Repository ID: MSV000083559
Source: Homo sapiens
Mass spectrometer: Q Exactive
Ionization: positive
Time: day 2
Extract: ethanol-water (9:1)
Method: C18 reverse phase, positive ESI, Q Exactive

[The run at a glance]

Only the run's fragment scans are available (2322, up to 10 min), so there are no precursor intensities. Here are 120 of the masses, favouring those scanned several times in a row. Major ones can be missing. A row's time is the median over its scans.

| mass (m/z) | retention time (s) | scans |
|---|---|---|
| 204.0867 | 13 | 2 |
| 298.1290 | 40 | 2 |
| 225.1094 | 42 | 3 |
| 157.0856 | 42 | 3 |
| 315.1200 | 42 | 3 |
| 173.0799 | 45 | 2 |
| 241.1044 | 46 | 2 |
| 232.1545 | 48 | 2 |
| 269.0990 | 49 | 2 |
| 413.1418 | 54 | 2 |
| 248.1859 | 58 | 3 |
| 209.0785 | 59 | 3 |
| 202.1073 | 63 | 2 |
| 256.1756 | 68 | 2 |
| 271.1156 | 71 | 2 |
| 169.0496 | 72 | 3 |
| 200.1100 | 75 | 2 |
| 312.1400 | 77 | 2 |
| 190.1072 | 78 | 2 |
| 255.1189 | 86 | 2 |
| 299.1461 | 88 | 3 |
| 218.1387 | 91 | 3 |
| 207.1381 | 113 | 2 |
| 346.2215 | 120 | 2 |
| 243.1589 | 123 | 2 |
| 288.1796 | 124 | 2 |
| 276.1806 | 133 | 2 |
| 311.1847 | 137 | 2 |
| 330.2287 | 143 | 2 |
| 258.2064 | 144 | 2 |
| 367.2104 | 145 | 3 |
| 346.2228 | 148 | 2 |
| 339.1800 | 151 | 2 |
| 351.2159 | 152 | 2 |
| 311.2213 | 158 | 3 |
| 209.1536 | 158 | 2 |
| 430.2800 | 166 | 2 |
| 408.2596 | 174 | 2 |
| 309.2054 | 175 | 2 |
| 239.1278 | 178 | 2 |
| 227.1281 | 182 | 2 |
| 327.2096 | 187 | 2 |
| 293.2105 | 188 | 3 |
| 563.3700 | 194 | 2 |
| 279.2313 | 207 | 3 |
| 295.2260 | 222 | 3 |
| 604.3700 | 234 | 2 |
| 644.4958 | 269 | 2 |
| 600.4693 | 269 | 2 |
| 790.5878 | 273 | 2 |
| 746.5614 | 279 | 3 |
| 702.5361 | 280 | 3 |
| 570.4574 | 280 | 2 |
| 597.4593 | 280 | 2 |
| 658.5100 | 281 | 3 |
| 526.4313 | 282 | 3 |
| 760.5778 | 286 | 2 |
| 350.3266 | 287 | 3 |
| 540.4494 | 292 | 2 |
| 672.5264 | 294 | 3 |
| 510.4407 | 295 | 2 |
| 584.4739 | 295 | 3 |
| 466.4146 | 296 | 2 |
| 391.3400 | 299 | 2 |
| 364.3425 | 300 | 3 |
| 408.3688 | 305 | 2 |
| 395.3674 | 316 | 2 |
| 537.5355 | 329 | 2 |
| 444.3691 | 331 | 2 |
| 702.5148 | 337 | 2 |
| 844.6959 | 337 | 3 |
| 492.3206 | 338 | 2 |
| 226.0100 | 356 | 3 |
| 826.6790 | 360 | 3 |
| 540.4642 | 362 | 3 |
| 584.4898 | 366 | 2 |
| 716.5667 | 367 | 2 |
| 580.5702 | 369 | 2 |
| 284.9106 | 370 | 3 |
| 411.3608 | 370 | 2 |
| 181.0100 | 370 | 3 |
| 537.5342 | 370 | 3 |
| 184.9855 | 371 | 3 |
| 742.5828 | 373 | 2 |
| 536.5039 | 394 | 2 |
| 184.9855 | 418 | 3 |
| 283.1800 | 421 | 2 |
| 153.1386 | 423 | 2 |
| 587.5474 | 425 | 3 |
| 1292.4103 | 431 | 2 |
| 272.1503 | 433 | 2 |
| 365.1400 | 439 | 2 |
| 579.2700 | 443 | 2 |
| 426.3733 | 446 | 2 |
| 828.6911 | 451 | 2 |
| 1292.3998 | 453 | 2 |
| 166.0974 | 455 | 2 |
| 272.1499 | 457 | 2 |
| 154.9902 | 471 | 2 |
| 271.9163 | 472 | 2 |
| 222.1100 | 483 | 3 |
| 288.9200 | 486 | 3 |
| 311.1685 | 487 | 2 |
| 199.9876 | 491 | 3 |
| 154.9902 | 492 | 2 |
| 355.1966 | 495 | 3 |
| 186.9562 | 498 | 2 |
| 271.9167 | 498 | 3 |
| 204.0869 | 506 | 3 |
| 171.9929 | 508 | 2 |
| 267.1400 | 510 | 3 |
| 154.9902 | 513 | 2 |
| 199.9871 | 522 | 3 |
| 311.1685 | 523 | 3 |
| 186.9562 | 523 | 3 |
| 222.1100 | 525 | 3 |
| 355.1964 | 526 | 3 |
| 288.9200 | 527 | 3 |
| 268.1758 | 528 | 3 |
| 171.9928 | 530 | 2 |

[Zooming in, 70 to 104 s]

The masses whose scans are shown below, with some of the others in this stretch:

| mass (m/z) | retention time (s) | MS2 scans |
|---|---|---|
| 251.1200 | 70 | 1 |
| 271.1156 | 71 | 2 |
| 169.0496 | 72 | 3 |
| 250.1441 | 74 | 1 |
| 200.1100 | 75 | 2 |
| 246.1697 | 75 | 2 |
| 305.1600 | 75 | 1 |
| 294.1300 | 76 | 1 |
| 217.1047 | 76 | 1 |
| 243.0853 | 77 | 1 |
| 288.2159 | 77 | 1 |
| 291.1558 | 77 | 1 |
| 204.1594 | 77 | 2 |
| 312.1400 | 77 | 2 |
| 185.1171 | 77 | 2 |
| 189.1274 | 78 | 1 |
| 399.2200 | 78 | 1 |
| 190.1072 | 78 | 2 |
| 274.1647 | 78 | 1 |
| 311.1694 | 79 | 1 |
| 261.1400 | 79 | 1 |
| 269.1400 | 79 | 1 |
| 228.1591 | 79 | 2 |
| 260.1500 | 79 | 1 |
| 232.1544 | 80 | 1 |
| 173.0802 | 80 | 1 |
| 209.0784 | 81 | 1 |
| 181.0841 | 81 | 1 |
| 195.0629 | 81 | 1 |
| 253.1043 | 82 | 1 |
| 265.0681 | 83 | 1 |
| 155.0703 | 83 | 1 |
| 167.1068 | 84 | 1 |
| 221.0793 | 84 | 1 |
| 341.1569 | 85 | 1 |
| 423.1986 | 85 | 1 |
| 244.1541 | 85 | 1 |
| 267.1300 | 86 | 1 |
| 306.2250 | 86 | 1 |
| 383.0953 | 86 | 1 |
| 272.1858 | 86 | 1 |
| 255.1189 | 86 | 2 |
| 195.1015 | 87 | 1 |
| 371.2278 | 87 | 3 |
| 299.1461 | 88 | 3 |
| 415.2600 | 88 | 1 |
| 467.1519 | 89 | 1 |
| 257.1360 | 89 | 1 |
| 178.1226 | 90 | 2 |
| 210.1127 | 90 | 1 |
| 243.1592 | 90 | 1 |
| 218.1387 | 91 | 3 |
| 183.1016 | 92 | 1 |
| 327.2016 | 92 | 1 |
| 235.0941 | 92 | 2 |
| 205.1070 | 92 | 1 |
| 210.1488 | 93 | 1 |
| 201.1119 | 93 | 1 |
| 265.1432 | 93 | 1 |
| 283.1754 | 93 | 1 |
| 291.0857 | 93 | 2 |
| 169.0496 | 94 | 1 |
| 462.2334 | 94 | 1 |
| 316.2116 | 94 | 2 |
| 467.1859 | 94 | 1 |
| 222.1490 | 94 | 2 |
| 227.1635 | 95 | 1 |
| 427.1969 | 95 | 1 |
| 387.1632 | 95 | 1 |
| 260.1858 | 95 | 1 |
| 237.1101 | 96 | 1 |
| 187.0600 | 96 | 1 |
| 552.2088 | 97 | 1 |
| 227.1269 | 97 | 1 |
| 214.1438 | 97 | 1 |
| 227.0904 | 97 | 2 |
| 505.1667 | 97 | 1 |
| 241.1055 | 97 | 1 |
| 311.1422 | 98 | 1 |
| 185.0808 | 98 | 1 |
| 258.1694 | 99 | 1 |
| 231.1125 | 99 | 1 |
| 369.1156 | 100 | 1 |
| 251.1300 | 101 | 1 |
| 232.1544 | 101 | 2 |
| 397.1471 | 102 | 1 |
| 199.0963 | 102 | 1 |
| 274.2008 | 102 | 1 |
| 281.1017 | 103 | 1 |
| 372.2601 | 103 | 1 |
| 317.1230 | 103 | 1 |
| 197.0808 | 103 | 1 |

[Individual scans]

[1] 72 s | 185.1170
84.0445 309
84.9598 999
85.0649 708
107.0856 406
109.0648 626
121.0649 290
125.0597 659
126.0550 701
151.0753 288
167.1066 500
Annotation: Ion C10H17O3+, likely [M+H]+ of C10H16O3; structure open.
Peak formulas, by exact mass:
  167.1066 C10H15O2+ (loss of H2O)
  151.0753 C9H11O2+
  125.0597 C7H9O2+ (loss of C3H8O)
  121.0649 C8H9O+
  109.0648 C7H9O+ (loss of C3H8O2)
  107.0856 C8H11+ (loss of C2H6O3)
  85.0649 C5H9O+

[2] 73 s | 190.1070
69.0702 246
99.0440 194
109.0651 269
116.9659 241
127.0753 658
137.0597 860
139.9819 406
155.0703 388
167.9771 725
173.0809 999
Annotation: Ion C8H16NO4+, likely [M+NH4]+ of C8H12O4; structure open.
Peak formulas, by exact mass:
  173.0809 C8H13O4+ (loss of NH3)
  155.0703 C8H11O3+ (loss of H2O + NH3)
  137.0597 C8H9O2+ (loss of 2 H2O + NH3)
  127.0753 C7H11O2+ (loss of CH5NO2)
  109.0651 C7H9O+
  99.0440 C5H7O2+ (loss of C3H9NO2)
  69.0702 C5H9+

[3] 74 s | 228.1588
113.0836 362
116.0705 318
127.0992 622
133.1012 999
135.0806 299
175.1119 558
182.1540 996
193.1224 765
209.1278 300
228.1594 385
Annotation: Ion C12H22NO3+, likely [M+H]+ of C12H21NO3; structure open.
Peak formulas, by exact mass:
  228.1594 precursor
  193.1224 C12H17O2+ (loss of H2O + NH3)
  182.1540 C11H20NO+ (loss of CH2O2)
  175.1119 C12H15O+ (loss of 2 H2O + NH3)
  135.0806 C9H11O+
  133.1012 C10H13+
  116.0705 C5H10NO2+

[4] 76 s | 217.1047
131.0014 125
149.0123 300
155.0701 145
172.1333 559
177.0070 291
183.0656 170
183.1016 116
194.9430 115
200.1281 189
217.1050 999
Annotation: Tentative composition C9H14N4NaO+. This scan alone may not settle the call. Some main peaks are unassigned, so the spectrum may be mixed.

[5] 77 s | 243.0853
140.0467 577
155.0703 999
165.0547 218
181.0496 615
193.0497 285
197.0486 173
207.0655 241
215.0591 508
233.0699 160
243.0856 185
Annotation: Ion C11H15O6+, likely [M+H]+ of C11H14O6; structure open. Likely class: Organooxygen compounds.
Structure candidates for C11H14O6 [M+H]+, most likely first:
  2,3-dihydroxy-1-(4-hydroxy-3,5-dimethoxyphenyl)propan-1-one, COc1cc(C(=O)C(O)CO)cc(OC)c1O: 0.48
  methyl 2-hydroxy-2-(4-hydroxy-3,5-dimethoxyphenyl)acetate, COC(=O)C(O)c1cc(OC)c(O)c(OC)c1: 0.04
  something else: 0.48
Peak formulas, by exact mass:
  243.0856 precursor
  207.0655 C11H11O4+ (loss of 2 H2O)
  193.0497 C10H9O4+
  181.0496 C9H9O4+ (loss of C2H6O2)
  165.0547 C9H9O3+ (loss of C2H6O3)
  155.0703 C8H11O3+ (loss of C3H4O3)
  140.0467 C7H8O3+•

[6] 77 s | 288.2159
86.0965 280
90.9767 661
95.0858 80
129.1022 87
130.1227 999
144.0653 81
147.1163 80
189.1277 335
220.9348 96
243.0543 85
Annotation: Tentative composition C15H30NO4+. This scan alone may not settle the call.
Peak formulas, by exact mass:
  189.1277 C13H17O+
  147.1163 C11H15+
  144.0653 C6H10NO3+
  130.1227 C7H16NO+
  95.0858 C7H11+
  86.0965 C5H12N+

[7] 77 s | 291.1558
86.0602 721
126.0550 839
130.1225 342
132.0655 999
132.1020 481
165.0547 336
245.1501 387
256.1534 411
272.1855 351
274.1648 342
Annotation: Formula candidates: C12H23N2O6+, score 0.65. If right, neutral C12H22N2O6, [M+H]+. Assuming C12H23N2O6+: assigned product ions: 245.1501 C11H21N2O4+, 165.0547 C9H9O3+, 132.1020 C6H14NO2+, 132.0655 C5H10NO3+, 130.1225 C7H16NO+, 126.0550 C6H8NO2+, 86.0602 C4H8NO+. Precursor loses CH2O2 to 245.1501.

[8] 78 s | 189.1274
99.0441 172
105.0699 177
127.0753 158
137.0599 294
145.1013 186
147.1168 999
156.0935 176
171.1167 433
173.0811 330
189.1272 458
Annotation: Tentative composition C13H17O+.
Peak formulas, by exact mass:
  189.1272 precursor
  171.1167 C13H15+ (loss of H2O)
  156.0935 C12H12+•
  147.1168 C11H15+ (loss of C2H2O)
  145.1013 C11H13+ (loss of C2H4O)
  105.0699 C8H9+ (loss of C5H8O)

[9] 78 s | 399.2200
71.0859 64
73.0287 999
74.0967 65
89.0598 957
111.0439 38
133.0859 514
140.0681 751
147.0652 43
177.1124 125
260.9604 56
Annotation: Ion C17H35O10+, likely [M+H]+ of C17H34O10; structure open. This scan alone may not settle the call.
Structure candidates for C17H34O10 [M+H]+, most likely first:
  O=COCCOCCOCCOCCOCCOCCOCCOCCO (in silico): 0.12
  O=C(O)CCOCCOCCOCCOCCOCCOCCOCCO: 0.11
  something else: 0.77
Peak formulas, by exact mass:
  177.1124 C8H17O4+
  147.0652 C6H11O4+
  133.0859 C6H13O3+
  89.0598 C4H9O2+
  73.0287 C3H5O2+
  71.0859 C5H11+

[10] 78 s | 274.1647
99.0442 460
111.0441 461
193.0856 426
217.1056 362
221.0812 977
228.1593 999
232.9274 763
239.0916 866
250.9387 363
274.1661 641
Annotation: Tentative composition C13H24NO5+.
Peak formulas, by exact mass:
  274.1661 precursor
  228.1593 C12H22NO3+ (loss of CH2O2)
  217.1056 C10H17O5+ (loss of C3H7N)
  193.0856 C11H13O3+
  111.0441 C6H7O2+
  99.0442 C5H7O2+

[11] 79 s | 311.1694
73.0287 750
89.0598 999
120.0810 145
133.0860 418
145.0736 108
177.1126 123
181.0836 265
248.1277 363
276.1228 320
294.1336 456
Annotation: By mass alone: 120.0810 C8H10N+, 89.0598 C4H9O2+, 73.0287 C3H5O2+. Often a marker: 89.0598 (polyethylene glycol unit); isomers are possible.

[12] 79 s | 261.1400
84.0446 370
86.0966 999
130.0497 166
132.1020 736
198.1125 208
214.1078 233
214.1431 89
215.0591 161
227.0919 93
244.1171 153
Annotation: By mass alone: 86.0966 C5H12N+, 84.0446 C4H6NO+. Often a marker: 86.0966 (leucine or isoleucine immonium), 84.0446 (glutamate or glutamine fragment); isomers are possible.

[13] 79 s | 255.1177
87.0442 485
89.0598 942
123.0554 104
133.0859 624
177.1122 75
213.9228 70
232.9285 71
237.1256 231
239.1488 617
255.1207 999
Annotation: By mass alone: 89.0598 C4H9O2+, 87.0442 C4H7O2+. Often a marker: 89.0598 (polyethylene glycol unit); isomers are possible.

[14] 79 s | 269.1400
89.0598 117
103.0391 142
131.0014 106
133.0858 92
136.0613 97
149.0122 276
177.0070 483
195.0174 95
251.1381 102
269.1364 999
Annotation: By mass alone: 103.0391 C4H7O3+, 89.0598 C4H9O2+. Often a marker: 89.0598 (polyethylene glycol unit); isomers are possible.

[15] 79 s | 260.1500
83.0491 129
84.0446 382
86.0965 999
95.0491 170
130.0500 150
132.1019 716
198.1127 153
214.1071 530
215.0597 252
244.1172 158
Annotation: Ion C12H22NO5+, likely [M+H]+ of C12H21NO5; structure open.
Peak formulas, by exact mass:
  244.1172 C11H18NO5+ (loss of CH4)
  214.1071 C10H16NO4+ (loss of C2H6O)
  198.1127 C10H16NO3+ (loss of C2H6O2)
  132.1019 C6H14NO2+
  130.0500 C5H8NO3+
  95.0491 C6H7O+
  86.0965 C5H12N+
  84.0446 C4H6NO+
  83.0491 C5H7O+

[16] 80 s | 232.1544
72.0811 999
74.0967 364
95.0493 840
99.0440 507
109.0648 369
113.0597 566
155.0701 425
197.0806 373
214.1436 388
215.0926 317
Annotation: Composition C11H22NO4+; not identified further.
Peak formulas, by exact mass:
  214.1436 C11H20NO3+ (loss of H2O)
  155.0701 C8H11O3+
  113.0597 C6H9O2+
  109.0648 C7H9O+
  99.0440 C5H7O2+
  95.0493 C6H7O+

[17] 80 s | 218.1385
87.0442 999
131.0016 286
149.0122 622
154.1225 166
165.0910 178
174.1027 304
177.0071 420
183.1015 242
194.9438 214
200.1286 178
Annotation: Ion C10H20NO4+, likely [M+NH4]+ of C10H16O4; structure open.
Peak formulas, by exact mass:
  200.1286 C10H18NO3+ (loss of H2O)
  183.1015 C10H15O3+ (loss of H2O + NH3)
  165.0910 C10H13O2+ (loss of 2 H2O + NH3)
  154.1225 C9H16NO+ (loss of CH2O2 + H2O)
  87.0442 C4H7O2+

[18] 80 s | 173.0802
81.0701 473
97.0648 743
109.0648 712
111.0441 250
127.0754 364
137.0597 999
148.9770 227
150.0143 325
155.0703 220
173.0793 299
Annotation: Elutes with scan 2, and the two masses fit one molecule, C8H12O4, as [M+NH4]+ there and [M+H]+ here. So this ion is probably C8H13O4+.
Peak formulas, by exact mass:
  173.0793 precursor
  155.0703 C8H11O3+ (loss of H2O)
  137.0597 C8H9O2+ (loss of 2 H2O)
  127.0754 C7H11O2+ (loss of CH2O2)
  111.0441 C6H7O2+ (loss of C2H6O2)
  109.0648 C7H9O+ (loss of CH2O2 + H2O)
  97.0648 C6H9O+ (loss of C2H4O3)
  81.0701 C6H9+ (loss of C2H4O4)

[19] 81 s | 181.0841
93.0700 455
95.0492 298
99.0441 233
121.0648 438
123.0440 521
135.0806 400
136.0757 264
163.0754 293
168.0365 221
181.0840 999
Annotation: By mass alone: 93.0700 C7H9+.

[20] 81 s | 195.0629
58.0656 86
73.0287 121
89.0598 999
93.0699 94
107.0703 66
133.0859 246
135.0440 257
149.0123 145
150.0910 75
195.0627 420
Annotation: Elutes with scan 2, and together they fit one molecule, C8H12O4, as [M+NH4]+ there and [M+Na]+ here. That would make the ion C8H12NaO4+.
Peak formulas, by exact mass:
  195.0627 precursor
  135.0440 C8H7O2+
  107.0703 C4H11O3+ (loss of C4HNaO)
  93.0699 C7H9+
  89.0598 C4H9O2+
  73.0287 C3H5O2+

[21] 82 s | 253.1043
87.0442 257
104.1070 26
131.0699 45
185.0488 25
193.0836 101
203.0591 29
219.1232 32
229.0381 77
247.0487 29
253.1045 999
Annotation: Ion C11H18NaO5+, likely [M+Na]+ of C11H18O5; structure open. This scan alone may not settle the call.
Peak formulas, by exact mass:
  253.1045 precursor
  193.0836 C9H14NaO3+ (loss of C2H4O2)
  131.0699 C6H11O3+
  87.0442 C4H7O2+

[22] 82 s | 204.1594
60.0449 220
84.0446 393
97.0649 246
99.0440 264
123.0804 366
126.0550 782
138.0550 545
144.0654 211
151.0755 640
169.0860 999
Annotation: Composition C10H22NO3+; not identified further. This scan alone may not settle the call. Some main peaks are unassigned, so the spectrum may be mixed.

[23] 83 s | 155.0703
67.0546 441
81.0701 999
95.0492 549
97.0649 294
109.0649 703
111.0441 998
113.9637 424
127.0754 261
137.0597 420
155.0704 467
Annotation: Composition C8H11O3+; not identified further.
Peak formulas, by exact mass:
  155.0704 precursor
  137.0597 C8H9O2+ (loss of H2O)
  127.0754 C7H11O2+ (loss of CO)
  111.0441 C6H7O2+ (loss of C2H4O)
  109.0649 C7H9O+ (loss of CH2O2)
  97.0649 C6H9O+ (loss of C2H2O2)
  95.0492 C6H7O+ (loss of C2H4O2)
  81.0701 C6H9+ (loss of C2H2O3)
  67.0546 C5H7+ (loss of C3H4O3)

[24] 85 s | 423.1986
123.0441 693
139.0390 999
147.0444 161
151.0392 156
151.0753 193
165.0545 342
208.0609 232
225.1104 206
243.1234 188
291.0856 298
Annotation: Composition C20H32NaO8+; not identified further. This scan alone may not settle the call.
Peak formulas, by exact mass:
  291.0856 C13H16NaO6+
  243.1234 C12H19O5+
  225.1104 C10H18NaO4+
  165.0545 C9H9O3+
  151.0753 C9H11O2+
  151.0392 C8H7O3+
  147.0444 C9H7O2+
  139.0390 C7H7O3+
  123.0441 C7H7O2+

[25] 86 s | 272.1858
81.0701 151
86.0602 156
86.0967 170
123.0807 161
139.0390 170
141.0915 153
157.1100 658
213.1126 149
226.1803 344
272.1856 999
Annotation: Ion C14H26NO4+, likely [M+H]+ of C14H25NO4; structure open.
Peak formulas, by exact mass:
  272.1856 precursor
  226.1803 C13H24NO2+ (loss of CH2O2)
  213.1126 C11H17O4+ (loss of C3H9N)
  141.0915 C8H13O2+
  139.0390 C7H7O3+
  123.0807 C8H11O+
  86.0967 C5H12N+
  86.0602 C4H8NO+
  81.0701 C6H9+

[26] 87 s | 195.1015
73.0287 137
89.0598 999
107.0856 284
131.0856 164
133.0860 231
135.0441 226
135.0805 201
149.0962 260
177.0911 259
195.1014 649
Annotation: Composition C11H15O3+; not identified further.
Peak formulas, by exact mass:
  195.1014 precursor
  177.0911 C11H13O2+ (loss of H2O)
  149.0962 C10H13O+ (loss of CH2O2)
  135.0805 C9H11O+ (loss of C2H4O2)
  135.0441 C8H7O2+ (loss of C3H8O)
  131.0856 C10H11+ (loss of CH2O2 + H2O)
  107.0856 C8H11+ (loss of C3H4O3)
  73.0287 C3H5O2+

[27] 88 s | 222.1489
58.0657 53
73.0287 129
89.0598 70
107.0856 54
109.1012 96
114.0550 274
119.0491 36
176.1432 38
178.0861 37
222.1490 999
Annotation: Composition C13H20NO2+; not identified further.
Peak formulas, by exact mass:
  222.1490 precursor
  178.0861 C10H12NO2+ (loss of C3H8)
  176.1432 C12H18N+ (loss of CH2O2)
  119.0491 C8H7O+
  114.0550 C5H8NO2+
  109.1012 C8H13+
  107.0856 C8H11+
  73.0287 C3H5O2+
  58.0657 C3H8N+

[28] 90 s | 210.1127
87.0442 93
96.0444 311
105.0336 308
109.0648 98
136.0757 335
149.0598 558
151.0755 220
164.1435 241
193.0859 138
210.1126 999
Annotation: Ion C11H16NO3+, likely [M+H]+ of C11H15NO3; structure open.
Structure candidates for C11H15NO3 [M+H]+, most likely first:
  Tyrosine ethyl ester, CCOC(=O)C(N)Cc1ccc(O)cc1: 0.16
  2-amino-3-(4-ethoxyphenyl)propanoic acid, CCOc1ccc(CC(N)C(=O)O)cc1: 0.03
  something else: 0.81
Peak formulas, by exact mass:
  210.1126 precursor
  193.0859 C11H13O3+ (loss of NH3)
  151.0755 C9H11O2+ (loss of C2H5NO)
  149.0598 C9H9O2+ (loss of C2H7NO)
  136.0757 C8H10NO+ (loss of C3H6O2)
  109.0648 C7H9O+
  105.0336 C7H5O+
  96.0444 C5H6NO+
  87.0442 C4H7O2+

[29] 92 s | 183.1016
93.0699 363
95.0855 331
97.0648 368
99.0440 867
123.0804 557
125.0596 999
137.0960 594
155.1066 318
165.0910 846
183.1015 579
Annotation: Comes out with scan 17, and together they fit one molecule, C10H16O4, as [M+NH4]+ there and [M+H-H2O]+ here. That would make the ion C10H15O3+.
Peak formulas, by exact mass:
  183.1015 precursor
  165.0910 C10H13O2+ (loss of H2O)
  155.1066 C9H15O2+ (loss of CO)
  137.0960 C9H13O+ (loss of CH2O2)
  125.0596 C7H9O2+ (loss of C3H6O)
  123.0804 C8H11O+ (loss of C2H4O2)
  99.0440 C5H7O2+ (loss of C5H8O)
  97.0648 C6H9O+ (loss of C4H6O2)
  95.0855 C7H11+ (loss of C3H4O3)
  93.0699 C7H9+ (loss of C3H6O3)

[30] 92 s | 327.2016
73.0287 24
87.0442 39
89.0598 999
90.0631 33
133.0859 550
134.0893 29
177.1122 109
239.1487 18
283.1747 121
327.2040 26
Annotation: Composition C14H31O8+; not identified further. Likely class: Organooxygen compounds.
Peak formulas, by exact mass:
  327.2040 precursor
  283.1747 C12H27O7+ (loss of C2H4O)
  177.1122 C8H17O4+
  133.0859 C6H13O3+
  89.0598 C4H9O2+

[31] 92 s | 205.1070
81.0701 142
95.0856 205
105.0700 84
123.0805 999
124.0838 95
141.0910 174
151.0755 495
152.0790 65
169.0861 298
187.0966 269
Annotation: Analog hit: Hydroxysebacic acid | O=C(O)CCCCCCC(O)CC(=O)O | [M+H]+ | delta -14.0157 | -CH2. Ion C9H17O5+, neutral C9H16O5. The formula is firmer than the structure.
Peak formulas, by exact mass:
  187.0966 C9H15O4+ (loss of H2O)
  169.0861 C9H13O3+ (loss of 2 H2O)
  151.0755 C9H11O2+ (loss of 3 H2O)
  141.0910 C8H13O2+ (loss of CH2O2 + H2O)
  123.0805 C8H11O+
  105.0700 C8H9+
  95.0856 C7H11+
  81.0701 C6H9+

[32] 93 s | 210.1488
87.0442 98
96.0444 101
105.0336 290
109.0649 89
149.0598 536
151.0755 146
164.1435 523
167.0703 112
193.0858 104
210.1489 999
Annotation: Ion C12H20NO2+, likely [M+H]+ of C12H19NO2; structure open.
Peak formulas, by exact mass:
  210.1489 precursor
  164.1435 C11H18N+ (loss of CH2O2)
  151.0755 C9H11O2+ (loss of C3H9N)
  109.0649 C7H9O+
  105.0336 C7H5O+
  96.0444 C5H6NO+
  87.0442 C4H7O2+

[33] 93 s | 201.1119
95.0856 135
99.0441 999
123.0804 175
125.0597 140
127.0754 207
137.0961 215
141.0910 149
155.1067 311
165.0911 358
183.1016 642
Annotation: This mass peaks at the same time as that of scan 17, and the two masses fit one molecule, C10H16O4, as [M+NH4]+ there and [M+H]+ here. That would make the ion C10H17O4+.
Peak formulas, by exact mass:
  183.1016 C10H15O3+ (loss of H2O)
  165.0911 C10H13O2+ (loss of 2 H2O)
  155.1067 C9H15O2+ (loss of CH2O2)
  141.0910 C8H13O2+ (loss of C2H4O2)
  137.0961 C9H13O+ (loss of CH2O2 + H2O)
  127.0754 C7H11O2+ (loss of C3H6O2)
  125.0597 C7H9O2+ (loss of C3H8O2)
  123.0804 C8H11O+ (loss of C2H6O3)
  99.0441 C5H7O2+
  95.0856 C7H11+

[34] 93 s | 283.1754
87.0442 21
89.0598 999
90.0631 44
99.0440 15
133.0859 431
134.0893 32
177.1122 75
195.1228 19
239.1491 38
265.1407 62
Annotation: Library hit: Hexaethylene glycol; C12H26O7; [M+H]+; OCCOCCOCCOCCOCCOCCO.
Peak formulas, by exact mass:
  239.1491 C10H23O6+ (loss of C2H4O)
  195.1228 C8H19O5+ (*OCCOCCOCCOCCO)
  177.1122 C8H17O4+ (*CCOCCOCCOCCO)
  133.0859 C6H13O3+ (*CCOCCOCCO)
  89.0598 C4H9O2+ (*CCOCCO)
  87.0442 C4H7O2+

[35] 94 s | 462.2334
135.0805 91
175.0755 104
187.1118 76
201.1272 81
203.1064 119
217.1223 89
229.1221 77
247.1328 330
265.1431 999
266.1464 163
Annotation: Ion C21H36NO10+, likely [M+NH4]+ of C21H32O10; structure open. Likely class: Prenol lipids.
Structure candidates for C21H32O10 [M+NH4]+, most likely first:
  dihydrophaseic acid 4-O-glucoside, CC(C=CC1(O)C2(C)COC1(C)CC(OC1OC(CO)C(O)C(O)C1O)C2)=CC(=O)O: 0.28
  CC1C2(OC3OC(CO)C(O)C(O)C3O)CC34CC(=O)OC3(CC(O)C4C)C1(C)CO2: 0.05
  something else: 0.67
Peak formulas, by exact mass:
  265.1431 C15H21O4+
  247.1328 C15H19O3+
  229.1221 C15H17O2+
  217.1223 C14H17O2+
  203.1064 C13H15O2+
  201.1272 C14H17O+
  187.1118 C13H15O+
  175.0755 C11H11O2+
  135.0805 C9H11O+

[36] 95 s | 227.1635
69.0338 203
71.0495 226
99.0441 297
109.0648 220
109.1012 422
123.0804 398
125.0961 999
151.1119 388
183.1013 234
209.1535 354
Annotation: Composition C13H23O3+; not identified further.
Peak formulas, by exact mass:
  209.1535 C13H21O2+ (loss of H2O)
  183.1013 C10H15O3+ (loss of C3H8)
  151.1119 C10H15O+ (loss of C3H8O2)
  125.0961 C8H13O+
  123.0804 C8H11O+
  109.1012 C8H13+
  109.0648 C7H9O+
  99.0441 C5H7O2+
  71.0495 C4H7O+
  69.0338 C4H5O+

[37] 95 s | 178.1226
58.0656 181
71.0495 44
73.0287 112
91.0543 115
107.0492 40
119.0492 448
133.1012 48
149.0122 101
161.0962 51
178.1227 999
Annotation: Composition C11H16NO+; not identified further.
Structure candidates for C11H16NO [M]+, most likely first:
  (2-formylphenyl)methyl-trimethylazanium, C[N+](C)(C)Cc1ccccc1C=O: 0.16
  trimethyl(phenacyl)azanium, C[N+](C)(C)CC(=O)c1ccccc1: 0.09
  (3-formylphenyl)methyl-trimethylazanium, C[N+](C)(C)Cc1cccc(C=O)c1: 0.06
  something else: 0.69
Peak formulas, by exact mass:
  178.1227 precursor
  161.0962 C11H13O+ (loss of NH3)
  133.1012 C10H13+ (loss of CH3NO)
  119.0492 C8H7O+ (loss of C3H9N)
  107.0492 C7H7O+ (loss of C4H9N)
  91.0543 C7H7+ (loss of C4H9NO)
  71.0495 C4H7O+
  58.0656 C3H8N+

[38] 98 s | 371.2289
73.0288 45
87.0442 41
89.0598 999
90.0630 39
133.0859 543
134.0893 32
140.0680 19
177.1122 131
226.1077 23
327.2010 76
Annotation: Octaethylene glycol, OCCOCCOCCOCCOCCOCCOCCOCCO; C16H34O9, [M+H]+. No standard was run.
Structure candidates for C16H34O9 [M+H]+, most likely first:
  Octaethylene glycol, OCCOCCOCCOCCOCCOCCOCCOCCO: 0.91
  something else: 0.09
Peak formulas, by exact mass:
  327.2010 C14H31O8+ (loss of C2H4O)
  177.1122 C8H17O4+ (*CCOCCOCCOCCO)
  133.0859 C6H13O3+ (*CCOCCOCCO)
  89.0598 C4H9O2+ (*CCOCCO)
  87.0442 C4H7O2+
  73.0288 C3H5O2+

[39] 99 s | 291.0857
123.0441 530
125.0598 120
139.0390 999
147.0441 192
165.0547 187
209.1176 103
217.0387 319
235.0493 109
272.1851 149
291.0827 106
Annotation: Composition C15H15O6+; not identified further.
Structure candidates for C15H14O6 [M+H]+, most likely first:
  epicatechin, Oc1cc(O)c2c(c1)OC(c1ccc(O)c(O)c1)C(O)C2: 0.26
  2-(2,3-dihydroxyphenyl)-3,4-dihydro-2H-chromene-3,5,7-triol, Oc1cc(O)c2c(c1)OC(c1cccc(O)c1O)C(O)C2: 0.03
  something else: 0.71
Peak formulas, by exact mass:
  165.0547 C9H9O3+
  147.0441 C9H7O2+
  139.0390 C7H7O3+
  125.0598 C7H9O2+
  123.0441 C7H7O2+

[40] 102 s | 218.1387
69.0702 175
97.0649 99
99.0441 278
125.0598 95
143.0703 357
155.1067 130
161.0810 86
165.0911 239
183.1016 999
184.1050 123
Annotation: Ion C10H20NO4+, likely [M+NH4]+ of C10H16O4; structure open.
Structure candidates for C10H16O4 [M+NH4]+, most likely first:
  6,9-dioxo-decanoic acid, CC(=O)CCC(=O)CCCCC(=O)O: 0.17
  something else: 0.83
Peak formulas, by exact mass:
  183.1016 C10H15O3+ (loss of H2O + NH3)
  165.0911 C10H13O2+ (loss of 2 H2O + NH3)
  161.0810 C7H13O4+ (loss of C3H7N)
  155.1067 C9H15O2+ (loss of CH5NO2)
  143.0703 C7H11O3+ (loss of C3H9NO)
  125.0598 C7H9O2+
  99.0441 C5H7O2+
  97.0649 C6H9O+
  69.0702 C5H9+

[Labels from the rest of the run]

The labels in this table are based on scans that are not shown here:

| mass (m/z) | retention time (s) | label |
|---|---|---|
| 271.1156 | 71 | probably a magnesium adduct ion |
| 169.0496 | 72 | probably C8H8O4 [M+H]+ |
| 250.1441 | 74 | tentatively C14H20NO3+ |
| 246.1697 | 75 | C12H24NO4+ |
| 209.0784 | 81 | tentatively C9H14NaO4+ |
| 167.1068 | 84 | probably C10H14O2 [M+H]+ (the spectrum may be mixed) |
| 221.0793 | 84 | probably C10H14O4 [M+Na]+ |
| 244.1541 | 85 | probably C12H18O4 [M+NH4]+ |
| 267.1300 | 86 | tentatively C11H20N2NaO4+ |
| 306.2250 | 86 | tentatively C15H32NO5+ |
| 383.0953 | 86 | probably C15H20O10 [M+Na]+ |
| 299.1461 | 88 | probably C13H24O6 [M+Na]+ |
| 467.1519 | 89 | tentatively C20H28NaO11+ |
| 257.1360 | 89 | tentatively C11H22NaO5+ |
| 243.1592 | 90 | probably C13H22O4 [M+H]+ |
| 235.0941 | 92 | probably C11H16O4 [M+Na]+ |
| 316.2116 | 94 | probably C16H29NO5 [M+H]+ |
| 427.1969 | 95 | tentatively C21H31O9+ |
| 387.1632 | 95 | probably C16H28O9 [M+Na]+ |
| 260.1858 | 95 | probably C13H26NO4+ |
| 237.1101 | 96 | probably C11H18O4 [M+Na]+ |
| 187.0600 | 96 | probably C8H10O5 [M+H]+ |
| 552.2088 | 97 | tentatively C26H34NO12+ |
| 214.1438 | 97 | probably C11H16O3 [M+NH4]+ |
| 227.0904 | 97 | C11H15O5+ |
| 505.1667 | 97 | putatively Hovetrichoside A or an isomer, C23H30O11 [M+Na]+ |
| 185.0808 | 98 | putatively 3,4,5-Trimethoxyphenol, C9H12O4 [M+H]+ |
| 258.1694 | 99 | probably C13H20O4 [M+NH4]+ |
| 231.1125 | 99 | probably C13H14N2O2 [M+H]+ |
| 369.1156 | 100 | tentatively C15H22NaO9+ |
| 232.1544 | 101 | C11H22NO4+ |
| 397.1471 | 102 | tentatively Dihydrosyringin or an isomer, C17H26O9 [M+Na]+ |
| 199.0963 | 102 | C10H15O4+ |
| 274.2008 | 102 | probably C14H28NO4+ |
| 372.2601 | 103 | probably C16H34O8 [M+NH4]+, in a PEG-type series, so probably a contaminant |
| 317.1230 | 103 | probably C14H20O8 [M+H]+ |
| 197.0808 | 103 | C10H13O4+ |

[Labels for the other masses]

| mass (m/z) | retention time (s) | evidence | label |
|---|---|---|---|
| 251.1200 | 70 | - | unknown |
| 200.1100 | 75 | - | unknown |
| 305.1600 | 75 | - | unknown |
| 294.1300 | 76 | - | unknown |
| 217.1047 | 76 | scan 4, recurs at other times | tentatively C9H14N4NaO+ (the spectrum may be mixed) (perhaps background, or a peak's tail) |
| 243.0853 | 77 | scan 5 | probably C11H14O6 [M+H]+ |
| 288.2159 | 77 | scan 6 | tentatively C15H30NO4+ |
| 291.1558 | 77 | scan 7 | unknown |
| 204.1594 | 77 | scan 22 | probably C10H22NO3+ (the spectrum may be mixed) |
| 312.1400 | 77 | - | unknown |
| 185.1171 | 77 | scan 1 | probably C10H16O3 [M+H]+ |
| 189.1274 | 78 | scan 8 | tentatively C13H17O+ |
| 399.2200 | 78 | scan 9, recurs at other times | probably C17H34O10 [M+H]+ (perhaps background, or a peak's tail) |
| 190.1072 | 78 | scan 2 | probably C8H12O4 [M+NH4]+ |
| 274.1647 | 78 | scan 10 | tentatively C13H24NO5+ |
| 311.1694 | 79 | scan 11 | unknown |
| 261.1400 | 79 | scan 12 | unknown |
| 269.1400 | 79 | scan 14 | unknown |
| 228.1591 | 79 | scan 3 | probably C12H21NO3 [M+H]+ |
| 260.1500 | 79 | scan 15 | probably C12H21NO5 [M+H]+ |
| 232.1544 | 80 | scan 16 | C11H22NO4+ |
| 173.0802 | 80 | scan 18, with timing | probably [M+H]+ of the molecule that gives 190.1072 (C8H12O4) |
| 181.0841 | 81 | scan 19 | unknown |
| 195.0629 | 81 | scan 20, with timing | probably [M+Na]+ of the molecule that gives 190.1072 (C8H12O4) |
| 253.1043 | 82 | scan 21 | probably C11H18O5 [M+Na]+ |
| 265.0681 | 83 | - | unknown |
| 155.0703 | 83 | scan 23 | C8H11O3+ |
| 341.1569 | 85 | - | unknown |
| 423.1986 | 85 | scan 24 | probably C20H32NaO8+ |
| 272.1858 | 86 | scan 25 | probably C14H25NO4 [M+H]+ |
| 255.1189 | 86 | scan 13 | unknown |
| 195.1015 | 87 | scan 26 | C11H15O3+ |
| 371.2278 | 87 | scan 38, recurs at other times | Octaethylene glycol, C16H34O9 [M+H]+, usually a lab contaminant (perhaps background, or a peak's tail) |
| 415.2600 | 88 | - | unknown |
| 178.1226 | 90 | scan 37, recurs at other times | C11H16NO+ (perhaps background, or a peak's tail) |
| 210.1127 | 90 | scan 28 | probably C11H15NO3 [M+H]+ |
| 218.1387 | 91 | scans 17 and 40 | probably C10H16O4 [M+NH4]+ |
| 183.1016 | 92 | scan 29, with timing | probably [M+H-H2O]+ of the molecule that gives 218.1387 (C10H16O4) |
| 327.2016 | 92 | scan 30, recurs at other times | C14H31O8+ (perhaps background, or a peak's tail) |
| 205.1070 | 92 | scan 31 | probably C9H16O5 [M+H]+ |
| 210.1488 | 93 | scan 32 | probably C12H19NO2 [M+H]+ |
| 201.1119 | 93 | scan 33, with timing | probably [M+H]+ of the molecule that gives 218.1387 (C10H16O4) |
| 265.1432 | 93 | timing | probably [M+Na]+ of the molecule that gives 243.1592 (C13H22O4) |
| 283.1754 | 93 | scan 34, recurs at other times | putatively Hexaethylene glycol, C12H26O7 [M+H]+, usually a lab contaminant (perhaps background, or a peak's tail) |
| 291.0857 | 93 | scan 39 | C15H15O6+ |
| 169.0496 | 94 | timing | probably [M+H-H2O]+ of the molecule that gives 187.0600 (C8H10O5) |
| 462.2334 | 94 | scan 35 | probably C21H32O10 [M+NH4]+ |
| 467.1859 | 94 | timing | probably [M+Na]+ of the molecule that gives 462.2334 (C21H32O10) |
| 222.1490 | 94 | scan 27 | C13H20NO2+ |
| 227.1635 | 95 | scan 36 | C13H23O3+ |
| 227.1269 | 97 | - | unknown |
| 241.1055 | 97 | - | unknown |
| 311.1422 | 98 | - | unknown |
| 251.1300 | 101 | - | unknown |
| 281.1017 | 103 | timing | probably [M+H-2H2O]+ of the molecule that gives 317.1230 (C14H20O8) |

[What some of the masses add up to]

- At 78 s, 3 masses probably come from one molecule, C8H12O4: 190.1072 [M+NH4]+, 173.0802 [M+H]+ and 195.0629 [M+Na]+.
- At 90 s, 2 masses probably come from one molecule, C13H22O4: 243.1592 [M+H]+ and 265.1432 [M+Na]+.
- At 91 s, 3 masses probably come from one molecule, C10H16O4: 218.1387 [M+NH4]+, 201.1119 [M+H]+ and 183.1016 [M+H-H2O]+.
- At 94 s, 2 masses probably come from one molecule, C21H32O10: 462.2334 [M+NH4]+ and 467.1859 [M+Na]+.
- At 96 s, 2 masses probably come from one molecule, C8H10O5: 187.0600 [M+H]+ and 169.0496 [M+H-H2O]+.
- At 103 s, 2 masses probably come from one molecule, C14H20O8: 317.1230 [M+H]+ and 281.1017 [M+H-2H2O]+.